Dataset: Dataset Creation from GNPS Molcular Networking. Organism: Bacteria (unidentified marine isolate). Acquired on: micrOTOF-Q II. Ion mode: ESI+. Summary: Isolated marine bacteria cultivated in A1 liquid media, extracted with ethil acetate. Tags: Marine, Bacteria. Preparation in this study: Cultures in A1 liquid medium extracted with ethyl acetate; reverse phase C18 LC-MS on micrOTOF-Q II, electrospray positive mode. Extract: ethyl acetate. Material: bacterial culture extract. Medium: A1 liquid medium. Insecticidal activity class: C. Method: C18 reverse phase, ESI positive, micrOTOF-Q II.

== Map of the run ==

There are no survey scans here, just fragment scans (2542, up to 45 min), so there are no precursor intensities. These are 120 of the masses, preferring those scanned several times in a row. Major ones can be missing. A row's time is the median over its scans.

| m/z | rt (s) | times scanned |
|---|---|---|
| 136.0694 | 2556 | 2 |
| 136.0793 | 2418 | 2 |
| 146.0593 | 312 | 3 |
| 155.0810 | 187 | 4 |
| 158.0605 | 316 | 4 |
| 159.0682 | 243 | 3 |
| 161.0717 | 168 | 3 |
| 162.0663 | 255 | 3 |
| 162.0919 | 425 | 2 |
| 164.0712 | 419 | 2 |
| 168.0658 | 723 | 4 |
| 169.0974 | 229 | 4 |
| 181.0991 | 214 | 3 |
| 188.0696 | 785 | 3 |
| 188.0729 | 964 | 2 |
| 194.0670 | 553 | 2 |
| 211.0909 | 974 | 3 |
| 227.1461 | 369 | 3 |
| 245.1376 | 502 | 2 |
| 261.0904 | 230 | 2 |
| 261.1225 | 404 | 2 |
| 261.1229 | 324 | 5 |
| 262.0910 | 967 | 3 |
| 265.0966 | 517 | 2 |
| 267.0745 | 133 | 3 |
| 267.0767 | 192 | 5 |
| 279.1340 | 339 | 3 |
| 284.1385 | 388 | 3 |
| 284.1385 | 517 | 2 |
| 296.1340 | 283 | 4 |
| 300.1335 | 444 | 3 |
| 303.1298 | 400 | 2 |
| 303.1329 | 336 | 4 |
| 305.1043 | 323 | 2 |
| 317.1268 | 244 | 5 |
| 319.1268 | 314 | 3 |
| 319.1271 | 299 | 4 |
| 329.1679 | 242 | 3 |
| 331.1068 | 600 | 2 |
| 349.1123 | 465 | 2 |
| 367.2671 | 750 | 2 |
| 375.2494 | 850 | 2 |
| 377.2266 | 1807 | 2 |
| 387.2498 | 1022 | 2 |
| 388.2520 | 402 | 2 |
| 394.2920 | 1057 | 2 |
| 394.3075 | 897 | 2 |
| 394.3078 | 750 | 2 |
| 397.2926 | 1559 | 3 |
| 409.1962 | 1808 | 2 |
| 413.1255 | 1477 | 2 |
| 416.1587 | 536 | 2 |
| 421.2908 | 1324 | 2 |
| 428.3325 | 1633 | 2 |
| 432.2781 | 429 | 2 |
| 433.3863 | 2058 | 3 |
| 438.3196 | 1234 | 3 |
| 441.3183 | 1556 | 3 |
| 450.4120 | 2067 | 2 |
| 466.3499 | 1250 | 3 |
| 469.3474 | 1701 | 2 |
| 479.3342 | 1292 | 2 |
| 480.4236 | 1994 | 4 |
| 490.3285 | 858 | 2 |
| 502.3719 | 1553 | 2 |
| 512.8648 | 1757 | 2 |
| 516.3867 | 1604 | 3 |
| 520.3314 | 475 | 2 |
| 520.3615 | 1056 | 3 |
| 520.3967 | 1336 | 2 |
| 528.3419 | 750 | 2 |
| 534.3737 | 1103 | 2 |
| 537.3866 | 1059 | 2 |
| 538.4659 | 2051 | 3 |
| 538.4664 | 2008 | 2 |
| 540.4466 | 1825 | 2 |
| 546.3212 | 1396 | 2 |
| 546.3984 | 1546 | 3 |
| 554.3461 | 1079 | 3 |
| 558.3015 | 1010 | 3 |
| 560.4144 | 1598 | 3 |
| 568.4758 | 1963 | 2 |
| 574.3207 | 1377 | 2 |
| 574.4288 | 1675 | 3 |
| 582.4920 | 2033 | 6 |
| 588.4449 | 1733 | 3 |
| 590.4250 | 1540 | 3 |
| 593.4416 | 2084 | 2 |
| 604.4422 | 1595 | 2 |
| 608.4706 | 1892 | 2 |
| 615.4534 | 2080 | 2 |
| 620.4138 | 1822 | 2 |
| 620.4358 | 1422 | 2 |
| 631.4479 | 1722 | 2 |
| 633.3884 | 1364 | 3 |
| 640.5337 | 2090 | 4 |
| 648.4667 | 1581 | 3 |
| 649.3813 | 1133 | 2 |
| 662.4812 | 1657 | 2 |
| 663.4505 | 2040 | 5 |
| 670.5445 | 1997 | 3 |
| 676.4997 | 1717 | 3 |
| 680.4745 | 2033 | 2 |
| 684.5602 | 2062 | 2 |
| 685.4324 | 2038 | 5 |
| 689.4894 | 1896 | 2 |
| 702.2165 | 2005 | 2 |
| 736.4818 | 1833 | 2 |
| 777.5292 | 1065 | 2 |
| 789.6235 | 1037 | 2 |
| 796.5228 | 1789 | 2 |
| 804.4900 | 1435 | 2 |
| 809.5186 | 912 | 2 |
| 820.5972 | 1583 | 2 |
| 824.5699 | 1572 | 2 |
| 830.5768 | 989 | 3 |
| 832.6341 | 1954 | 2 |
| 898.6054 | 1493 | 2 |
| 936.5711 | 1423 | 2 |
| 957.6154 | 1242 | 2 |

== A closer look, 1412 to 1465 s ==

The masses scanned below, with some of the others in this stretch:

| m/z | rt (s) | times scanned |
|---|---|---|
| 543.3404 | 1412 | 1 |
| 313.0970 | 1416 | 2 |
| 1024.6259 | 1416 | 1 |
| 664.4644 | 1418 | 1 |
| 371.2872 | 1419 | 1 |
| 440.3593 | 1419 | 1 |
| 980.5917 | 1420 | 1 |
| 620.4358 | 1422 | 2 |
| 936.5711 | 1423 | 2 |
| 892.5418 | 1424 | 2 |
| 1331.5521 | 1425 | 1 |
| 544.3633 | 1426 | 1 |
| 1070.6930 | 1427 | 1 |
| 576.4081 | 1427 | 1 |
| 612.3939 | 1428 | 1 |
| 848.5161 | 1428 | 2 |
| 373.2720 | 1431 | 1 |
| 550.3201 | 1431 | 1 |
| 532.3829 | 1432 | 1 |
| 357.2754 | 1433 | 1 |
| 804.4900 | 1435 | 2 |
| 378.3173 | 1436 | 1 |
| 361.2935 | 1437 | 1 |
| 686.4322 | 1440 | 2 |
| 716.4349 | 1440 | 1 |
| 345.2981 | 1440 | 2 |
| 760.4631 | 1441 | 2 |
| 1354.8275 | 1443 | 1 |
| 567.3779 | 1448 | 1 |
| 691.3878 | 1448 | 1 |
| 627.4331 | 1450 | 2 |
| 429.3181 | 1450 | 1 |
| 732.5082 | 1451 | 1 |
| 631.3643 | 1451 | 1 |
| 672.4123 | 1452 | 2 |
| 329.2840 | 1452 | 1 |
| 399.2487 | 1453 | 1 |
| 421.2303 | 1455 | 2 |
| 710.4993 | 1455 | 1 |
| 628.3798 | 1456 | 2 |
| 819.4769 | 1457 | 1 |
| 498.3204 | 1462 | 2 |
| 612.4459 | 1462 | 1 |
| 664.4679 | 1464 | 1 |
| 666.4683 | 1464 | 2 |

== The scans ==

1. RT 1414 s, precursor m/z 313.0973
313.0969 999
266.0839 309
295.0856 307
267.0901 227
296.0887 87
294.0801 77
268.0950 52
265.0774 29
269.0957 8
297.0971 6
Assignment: C20H13N2O2+; most likely C20H12N2O2 as [M+H]+. No structure assigned.
Candidates for C20H12N2O2 [M+H]+, with the chance of each: 5,8-dihydroquinolino[4,3-b]acridine-6,13-dione, O=c1c2ccccc2[nH]c2cc3c(=O)[nH]c4ccccc4c3cc12 (0.19) | 5,12-dihydroquinolino[4,3-j]phenanthridine-6,13-dione, O=c1[nH]c2ccccc2c2cc3c(=O)[nH]c4ccccc4c3cc12 (0.13) | O=c1[nH]c2ccccc2c2c1c(=O)[nH]c1c3ccccc3ccc12 (0.10) | Quinacridone, O=c1c2ccccc2[nH]c2cc3c(=O)c4ccccc4[nH]c3cc12 (0.07) | 5,13-dihydroquinolino[2,3-a]acridine-8,14-dione, O=c1c2ccccc2[nH]c2c1ccc1[nH]c3ccccc3c(=O)c12 (0.04) | none of these (0.47)
Annotated peaks: 267.0901 C19H11N2+ (CH2O2 lost) | 295.0856 C20H11N2O+ (H2O lost) | 313.0969 C20H13N2O2+ precursor

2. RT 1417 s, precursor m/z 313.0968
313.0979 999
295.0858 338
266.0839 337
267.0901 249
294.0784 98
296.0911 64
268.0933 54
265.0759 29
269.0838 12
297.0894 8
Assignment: C20H13N2O2+; most likely C20H12N2O2 as [M+H]+. No structure assigned.
Candidates for C20H12N2O2 [M+H]+, with the chance of each: 5,8-dihydroquinolino[4,3-b]acridine-6,13-dione, O=c1c2ccccc2[nH]c2cc3c(=O)[nH]c4ccccc4c3cc12 (0.19) | 5,12-dihydroquinolino[4,3-j]phenanthridine-6,13-dione, O=c1[nH]c2ccccc2c2cc3c(=O)[nH]c4ccccc4c3cc12 (0.13) | O=c1[nH]c2ccccc2c2c1c(=O)[nH]c1c3ccccc3ccc12 (0.10) | Quinacridone, O=c1c2ccccc2[nH]c2cc3c(=O)c4ccccc4[nH]c3cc12 (0.07) | 5,13-dihydroquinolino[2,3-a]acridine-8,14-dione, O=c1c2ccccc2[nH]c2c1ccc1[nH]c3ccccc3c(=O)c12 (0.04) | none of these (0.47)
Annotated peaks: 267.0901 C19H11N2+ (CH2O2 lost) | 295.0858 C20H11N2O+ (H2O lost) | 313.0979 C20H13N2O2+ precursor

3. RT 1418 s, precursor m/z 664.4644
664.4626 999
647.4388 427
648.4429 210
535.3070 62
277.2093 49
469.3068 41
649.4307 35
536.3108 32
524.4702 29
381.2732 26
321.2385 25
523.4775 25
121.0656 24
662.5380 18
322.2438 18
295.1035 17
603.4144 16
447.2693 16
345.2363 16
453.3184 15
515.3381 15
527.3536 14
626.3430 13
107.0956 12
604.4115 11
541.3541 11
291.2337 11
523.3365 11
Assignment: C34H66NO11+; most likely C34H62O11 as [M+NH4]+. No structure assigned.
Candidates for C34H62O11 [M+NH4]+, with the chance of each: Oxtoxynol-10, CC(C)(C)CC(C)(C)c1ccc(OCCOCCOCCOCCOCCOCCOCCOCCOCCOCCO)cc1 (0.48) | CCCCCC(C)(C)c1ccc(OCCOCCOCCOCCOCCOCCOCCOCCOCCOCCO)cc1 (0.07) | CCCCCCCCc1ccc(OCCOCCOCCOCCOCCOCCOCCOCCOCCOCCO)cc1 (0.04) | CCCCCCCCc1ccccc1OCCOCCOCCOCCOCCOCCOCCOCCOCCOCCO (0.04) | none of these (0.37)
Annotated peaks: 121.0656 C8H9O+ | 321.2385 C20H33O3+ | 524.4702 C32H62NO4+ (C2H4O7 lost) | 535.3070 C26H47O11+ (C8H19N lost) | 647.4388 C34H63O11+ (NH3 lost) | 664.4626 C34H66NO11+ precursor

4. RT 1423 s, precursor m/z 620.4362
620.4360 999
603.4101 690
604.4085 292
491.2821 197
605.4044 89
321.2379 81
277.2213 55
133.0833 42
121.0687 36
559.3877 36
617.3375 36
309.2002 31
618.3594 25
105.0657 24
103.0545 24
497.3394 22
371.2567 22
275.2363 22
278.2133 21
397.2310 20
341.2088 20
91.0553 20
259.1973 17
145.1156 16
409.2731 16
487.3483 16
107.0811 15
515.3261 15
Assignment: Ion formula probably C32H62NO10+.
Annotated peaks: 321.2379 C20H33O3+ | 491.2821 C24H43O10+ (C8H19N lost) | 559.3877 C30H55O9+ (C2H7NO lost) | 603.4101 C32H59O10+ (NH3 lost) | 604.4085 C31H58NO10+ (CH4 lost) | 620.4360 C32H62NO10+ precursor

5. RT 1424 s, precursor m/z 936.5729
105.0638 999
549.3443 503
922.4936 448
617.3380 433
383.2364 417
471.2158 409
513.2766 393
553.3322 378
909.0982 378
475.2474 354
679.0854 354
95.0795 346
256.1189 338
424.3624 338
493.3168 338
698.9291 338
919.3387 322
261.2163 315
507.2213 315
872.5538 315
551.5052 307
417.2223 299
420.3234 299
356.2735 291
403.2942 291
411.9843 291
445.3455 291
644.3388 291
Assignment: Losses from the precursor: CH2O2 + H2O to 872.5538. Low-mass fragments fit 105.0638 C3H9N2O2+.

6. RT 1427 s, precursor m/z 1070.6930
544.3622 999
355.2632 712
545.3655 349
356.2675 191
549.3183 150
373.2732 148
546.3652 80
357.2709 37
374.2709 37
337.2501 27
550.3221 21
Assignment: Ion formula probably C64H96NO12+. Another ion of the same compound would help confirm this. Much of the strong signal is not assigned to this ion.

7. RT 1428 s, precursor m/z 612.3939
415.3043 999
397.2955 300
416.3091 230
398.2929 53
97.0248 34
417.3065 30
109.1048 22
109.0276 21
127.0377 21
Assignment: C29H58NO12+; most likely C29H54O12 as [M+NH4]+. No structure assigned.
Annotated peaks: 415.3043 C23H43O6+ (C6H15NO6 lost)

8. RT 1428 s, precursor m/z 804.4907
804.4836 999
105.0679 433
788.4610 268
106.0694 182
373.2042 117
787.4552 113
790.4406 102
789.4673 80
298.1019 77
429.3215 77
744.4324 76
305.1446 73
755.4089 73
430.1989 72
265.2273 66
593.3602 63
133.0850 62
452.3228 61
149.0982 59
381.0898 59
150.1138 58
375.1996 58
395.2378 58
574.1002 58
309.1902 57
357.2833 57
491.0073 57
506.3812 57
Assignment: Ion formula probably C44H70NO12+.
Candidates for C44H69NO12 [M+H]+, with the chance of each: Antibiotic X-14667A, COC(C(C)C(=O)O)C(C)C1OC2(CCC(C)(C3CCC(C)(C4OC(C5OC(O)(COC(=O)NCCc6ccccc6)C(C)CC5C)CC4C)O3)O2)CC(O)C1C (0.38) | COC(C(C)C(=O)O)C(C)C1OC2(CCC(C)(C3CCC(C)(C4OC(C5OC(O)(COC(=O)NC(C)c6ccccc6)C(C)CC5C)CC4C)O3)O2)CC(O)C1C (0.07) | COC(C(C)C(=O)O)C(C)C1OC2(CCC(C)(C3CCC(C)(C4OC(C5OC(O)(COC(=O)NCc6ccc(C)cc6)C(C)CC5C)CC4C)O3)O2)CC(O)C1C (0.04) | none of these (0.51)
Annotated peaks: 105.0679 C8H9+ | 309.1902 C14H29O7+ | 373.2042 C15H33O10+ | 375.1996 C18H31O8+ | 429.3215 C24H45O6+ | 430.1989 C27H28NO4+ | 452.3228 C22H46NO8+ | 506.3812 C30H52NO5+ | 593.3602 C33H53O9+ | 744.4324 C41H62NO11+ (C3H8O lost) | 787.4552 C44H67O12+ (NH3 lost) | 788.4610 C43H66NO12+ (CH4 lost) | 804.4836 C44H70NO12+ precursor

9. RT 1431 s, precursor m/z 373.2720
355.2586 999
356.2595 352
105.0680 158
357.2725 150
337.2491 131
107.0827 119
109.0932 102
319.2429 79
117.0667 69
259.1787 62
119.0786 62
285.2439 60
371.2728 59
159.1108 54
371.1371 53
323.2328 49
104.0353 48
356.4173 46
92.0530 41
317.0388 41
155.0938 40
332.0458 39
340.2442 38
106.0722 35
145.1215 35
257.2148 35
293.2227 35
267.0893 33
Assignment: C24H37O3+; most likely C24H36O3 as [M+H]+. No structure assigned. Likely class: Steroids and steroid derivatives.
Annotated peaks: 105.0680 C8H9+ | 285.2439 C17H33O3+ (C7H4 lost) | 319.2429 C24H31+ (3 H2O lost) | 323.2328 C23H31O+ | 337.2491 C24H33O+ (2 H2O lost) | 355.2586 C24H35O2+ (H2O lost)

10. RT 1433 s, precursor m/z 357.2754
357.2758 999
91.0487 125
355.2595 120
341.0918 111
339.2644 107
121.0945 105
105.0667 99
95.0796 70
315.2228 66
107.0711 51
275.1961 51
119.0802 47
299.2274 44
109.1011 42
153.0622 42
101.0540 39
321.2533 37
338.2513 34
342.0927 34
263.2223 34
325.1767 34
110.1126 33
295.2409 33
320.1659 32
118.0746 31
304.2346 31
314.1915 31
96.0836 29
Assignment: Losses from the precursor: H2O to 339.2644, 2 H2O to 321.2533.

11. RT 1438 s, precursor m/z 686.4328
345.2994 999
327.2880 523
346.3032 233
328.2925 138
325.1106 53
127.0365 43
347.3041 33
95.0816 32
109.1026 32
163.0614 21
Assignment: Ion formula probably C32H64NO14+.
Annotated peaks: 127.0365 C6H7O3+ | 325.1106 C12H21O10+ | 327.2880 C20H39O3+ | 345.2994 C20H41O4+

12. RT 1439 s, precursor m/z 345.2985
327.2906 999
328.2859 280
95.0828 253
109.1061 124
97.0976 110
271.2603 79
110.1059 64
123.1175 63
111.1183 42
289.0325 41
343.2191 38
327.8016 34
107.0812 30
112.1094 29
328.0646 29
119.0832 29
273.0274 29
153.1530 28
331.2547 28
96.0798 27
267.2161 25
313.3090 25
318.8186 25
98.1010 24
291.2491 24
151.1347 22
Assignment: A weak lead: MG 17:0, C20H40O4, [M+H]+.
Annotated peaks: 123.1175 C9H15+ | 271.2603 C17H35O2+ (C3H6O2 lost) | 327.2906 C20H39O3+ (H2O lost)

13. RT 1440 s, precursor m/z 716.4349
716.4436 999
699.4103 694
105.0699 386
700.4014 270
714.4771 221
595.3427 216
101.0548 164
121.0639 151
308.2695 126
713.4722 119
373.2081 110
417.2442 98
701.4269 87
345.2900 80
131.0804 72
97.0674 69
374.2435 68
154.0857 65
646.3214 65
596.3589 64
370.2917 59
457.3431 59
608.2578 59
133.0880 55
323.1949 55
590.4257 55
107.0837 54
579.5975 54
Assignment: Losses from the precursor: NH3 to 699.4103. Candidate ion formulas, none certain: C35H62N3O12+ 0.26.

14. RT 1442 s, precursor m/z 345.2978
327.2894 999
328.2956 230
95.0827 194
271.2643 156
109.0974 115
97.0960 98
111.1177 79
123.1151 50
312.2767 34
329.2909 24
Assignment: A weak lead: MG 17:0, C20H40O4, [M+H]+. A better scan would help confirm this.
Annotated peaks: 111.1177 C8H15+ | 123.1151 C9H15+ | 271.2643 C17H35O2+ (C3H6O2 lost) | 327.2894 C20H39O3+ (H2O lost)

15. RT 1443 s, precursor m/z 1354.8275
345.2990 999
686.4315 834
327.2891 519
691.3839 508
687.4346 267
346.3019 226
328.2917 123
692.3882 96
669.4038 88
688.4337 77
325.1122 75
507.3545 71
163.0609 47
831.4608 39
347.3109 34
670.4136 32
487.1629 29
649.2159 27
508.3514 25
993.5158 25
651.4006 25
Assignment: The ion is C64H124NO28+. Another ion of the same compound would help confirm this. Much of the strong signal is not assigned to this ion.

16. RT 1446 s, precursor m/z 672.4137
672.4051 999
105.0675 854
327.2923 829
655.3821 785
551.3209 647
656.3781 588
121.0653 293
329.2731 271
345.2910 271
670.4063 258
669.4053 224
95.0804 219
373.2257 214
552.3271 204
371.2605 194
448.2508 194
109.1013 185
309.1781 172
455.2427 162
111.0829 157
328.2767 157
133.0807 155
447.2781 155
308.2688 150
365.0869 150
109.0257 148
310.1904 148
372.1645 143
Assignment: Losses from the precursor: NH3 to 655.3821. Low-mass fragments fit 109.1013 C8H13+.

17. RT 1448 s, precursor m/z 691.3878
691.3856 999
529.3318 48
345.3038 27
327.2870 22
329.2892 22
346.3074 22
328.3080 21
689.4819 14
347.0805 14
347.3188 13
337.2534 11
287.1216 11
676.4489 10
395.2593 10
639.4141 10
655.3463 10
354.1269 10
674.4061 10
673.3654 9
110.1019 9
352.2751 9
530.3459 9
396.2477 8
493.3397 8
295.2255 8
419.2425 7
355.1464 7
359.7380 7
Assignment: Losses from the precursor: C6H10O5 to 529.3318.

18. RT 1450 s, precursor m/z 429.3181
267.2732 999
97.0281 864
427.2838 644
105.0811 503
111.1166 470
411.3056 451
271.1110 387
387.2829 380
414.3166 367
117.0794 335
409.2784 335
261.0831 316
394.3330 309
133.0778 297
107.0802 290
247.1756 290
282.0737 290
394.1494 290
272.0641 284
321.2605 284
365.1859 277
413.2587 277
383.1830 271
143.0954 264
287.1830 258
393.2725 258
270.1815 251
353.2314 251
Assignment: Losses from the precursor: H2O to 411.3056. Low-mass fragments fit 111.1166 C8H15+.

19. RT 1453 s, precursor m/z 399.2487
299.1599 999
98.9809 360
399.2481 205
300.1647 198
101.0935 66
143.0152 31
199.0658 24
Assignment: Tentatively Tri(butoxyethyl)phosphate, CCCCOCCOP(=O)(OCCOCCCC)OCCOCCCC or a related isomer (C18H39O7P, [M+H]+). Likely class: Organic phosphoric acids and derivatives.
Candidates for C18H39O7P [M+H]+, with the chance of each: Tri(butoxyethyl)phosphate, CCCCOCCOP(=O)(OCCOCCCC)OCCOCCCC (0.60) | tris[1-(2-methylpropoxy)ethyl] phosphate, CC(C)COC(C)OP(=O)(OC(C)OCC(C)C)OC(C)OCC(C)C (0.04) | none of these (0.36)
Annotated peaks: 299.1599 C12H28O6P+ (C6H12O lost) | 399.2481 C18H40O7P+ precursor

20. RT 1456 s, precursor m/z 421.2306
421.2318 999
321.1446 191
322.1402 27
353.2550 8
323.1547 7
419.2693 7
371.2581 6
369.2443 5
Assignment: Comes out with scan 19, and the two masses fit one molecule, C18H39O7P, as [M+H]+ there and [M+Na]+ here. Tentatively Tri(butoxyethyl)phosphate, CCCCOCCOP(=O)(OCCOCCCC)OCCOCCCC (C18H39O7P, [M+Na]+).
Candidates for C18H39O7P [M+Na]+, with the chance of each: Tri(butoxyethyl)phosphate, CCCCOCCOP(=O)(OCCOCCCC)OCCOCCCC (0.69) | none of these (0.31)
Annotated peaks: 321.1446 C12H27NaO6P+ (C6H12O lost) | 421.2318 C18H39NaO7P+ precursor

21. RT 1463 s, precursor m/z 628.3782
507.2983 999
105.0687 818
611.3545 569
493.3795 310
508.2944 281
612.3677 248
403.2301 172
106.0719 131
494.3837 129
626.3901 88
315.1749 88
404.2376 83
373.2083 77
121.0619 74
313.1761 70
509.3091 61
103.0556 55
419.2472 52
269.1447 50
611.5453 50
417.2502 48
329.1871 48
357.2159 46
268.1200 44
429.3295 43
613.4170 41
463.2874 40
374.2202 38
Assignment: Candidate ion formulas, none certain: C31H54N3O10+ 0.42.

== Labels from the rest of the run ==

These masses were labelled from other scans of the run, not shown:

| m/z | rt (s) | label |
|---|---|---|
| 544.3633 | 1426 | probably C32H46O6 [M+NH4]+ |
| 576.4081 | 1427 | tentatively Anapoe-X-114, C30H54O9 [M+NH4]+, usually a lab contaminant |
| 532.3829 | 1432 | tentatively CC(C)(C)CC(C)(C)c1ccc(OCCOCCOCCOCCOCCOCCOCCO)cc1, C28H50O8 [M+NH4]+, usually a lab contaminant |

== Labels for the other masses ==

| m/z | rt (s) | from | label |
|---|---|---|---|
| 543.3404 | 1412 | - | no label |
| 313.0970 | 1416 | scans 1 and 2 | probably C20H12N2O2 [M+H]+ |
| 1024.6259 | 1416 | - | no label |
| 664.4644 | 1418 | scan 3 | probably C34H62O11 [M+NH4]+, in a PEG-type series, so probably a contaminant |
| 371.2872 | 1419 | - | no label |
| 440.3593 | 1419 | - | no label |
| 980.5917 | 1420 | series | probably a PEG-type polymer or detergent, one of a series 44.026 Da apart in neutral mass |
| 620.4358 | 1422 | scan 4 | tentatively C32H62NO10+, in a PEG-type series, so probably a contaminant |
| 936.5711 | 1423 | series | probably a PEG-type polymer or detergent, one of a series 44.026 Da apart in neutral mass |
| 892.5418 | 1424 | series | probably a PEG-type polymer or detergent, one of a series 44.026 Da apart in neutral mass |
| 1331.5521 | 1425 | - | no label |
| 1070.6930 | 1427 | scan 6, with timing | probably [2M+NH4]+ of the molecule that gives 544.3633 (C32H46O6) |
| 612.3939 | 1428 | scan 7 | probably C29H54O12 [M+NH4]+ |
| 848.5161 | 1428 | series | probably a PEG-type polymer or detergent, one of a series 44.026 Da apart in neutral mass |
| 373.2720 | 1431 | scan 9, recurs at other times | probably C24H36O3 [M+H]+ (perhaps background, or a peak's tail) |
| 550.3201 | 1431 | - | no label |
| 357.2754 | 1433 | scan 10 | no label |
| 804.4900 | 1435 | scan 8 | tentatively C44H70NO12+, in a PEG-type series, so probably a contaminant |
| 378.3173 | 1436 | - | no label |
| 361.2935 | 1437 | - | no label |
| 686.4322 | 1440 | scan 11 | tentatively C32H64NO14+ |
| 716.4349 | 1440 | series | probably a PEG-type polymer or detergent, one of a series 44.026 Da apart in neutral mass |
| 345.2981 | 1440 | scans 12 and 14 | tentatively MG 17:0, C20H40O4 [M+H]+ |
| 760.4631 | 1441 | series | probably a PEG-type polymer or detergent, one of a series 44.026 Da apart in neutral mass |
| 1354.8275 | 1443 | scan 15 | probably C64H124NO28+ (the spectrum may be mixed) |
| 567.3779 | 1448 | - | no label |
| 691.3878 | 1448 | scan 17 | no label |
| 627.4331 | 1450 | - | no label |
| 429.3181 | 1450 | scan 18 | no label |
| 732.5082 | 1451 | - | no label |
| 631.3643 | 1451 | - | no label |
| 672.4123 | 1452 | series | probably a PEG-type polymer or detergent, one of a series 44.026 Da apart in neutral mass |
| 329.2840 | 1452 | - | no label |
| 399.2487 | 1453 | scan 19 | tentatively Tri(butoxyethyl)phosphate or an isomer, C18H39O7P [M+H]+, usually a lab contaminant |
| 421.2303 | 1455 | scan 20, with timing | probably [M+Na]+ of the molecule that gives 399.2487 (tentatively Tri(butoxyethyl)phosphate or an isomer), usually a lab contaminant |
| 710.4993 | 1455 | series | probably a PEG-type polymer or detergent, one of a series 44.026 Da apart in neutral mass |
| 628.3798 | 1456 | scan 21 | no label |
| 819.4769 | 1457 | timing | probably [2M+Na]+ of the molecule that gives 399.2487 (tentatively Tri(butoxyethyl)phosphate or an isomer), usually a lab contaminant |
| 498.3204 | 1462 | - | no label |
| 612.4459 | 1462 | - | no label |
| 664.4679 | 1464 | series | probably a PEG-type polymer or detergent, one of a series 44.026 Da apart in neutral mass |
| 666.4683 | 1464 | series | probably a PEG-type polymer or detergent, one of a series 44.026 Da apart in neutral mass |

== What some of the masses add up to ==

- At 1426 s, 2 masses probably come from one molecule, C32H46O6: 544.3633 [M+NH4]+ and 1070.6930 [2M+NH4]+.
- At 1453 s, 3 masses probably come from one molecule, tentatively Tri(butoxyethyl)phosphate or an isomer (C18H39O7P), usually a lab contaminant: 399.2487 [M+H]+, 421.2303 [M+Na]+ and 819.4769 [2M+Na]+.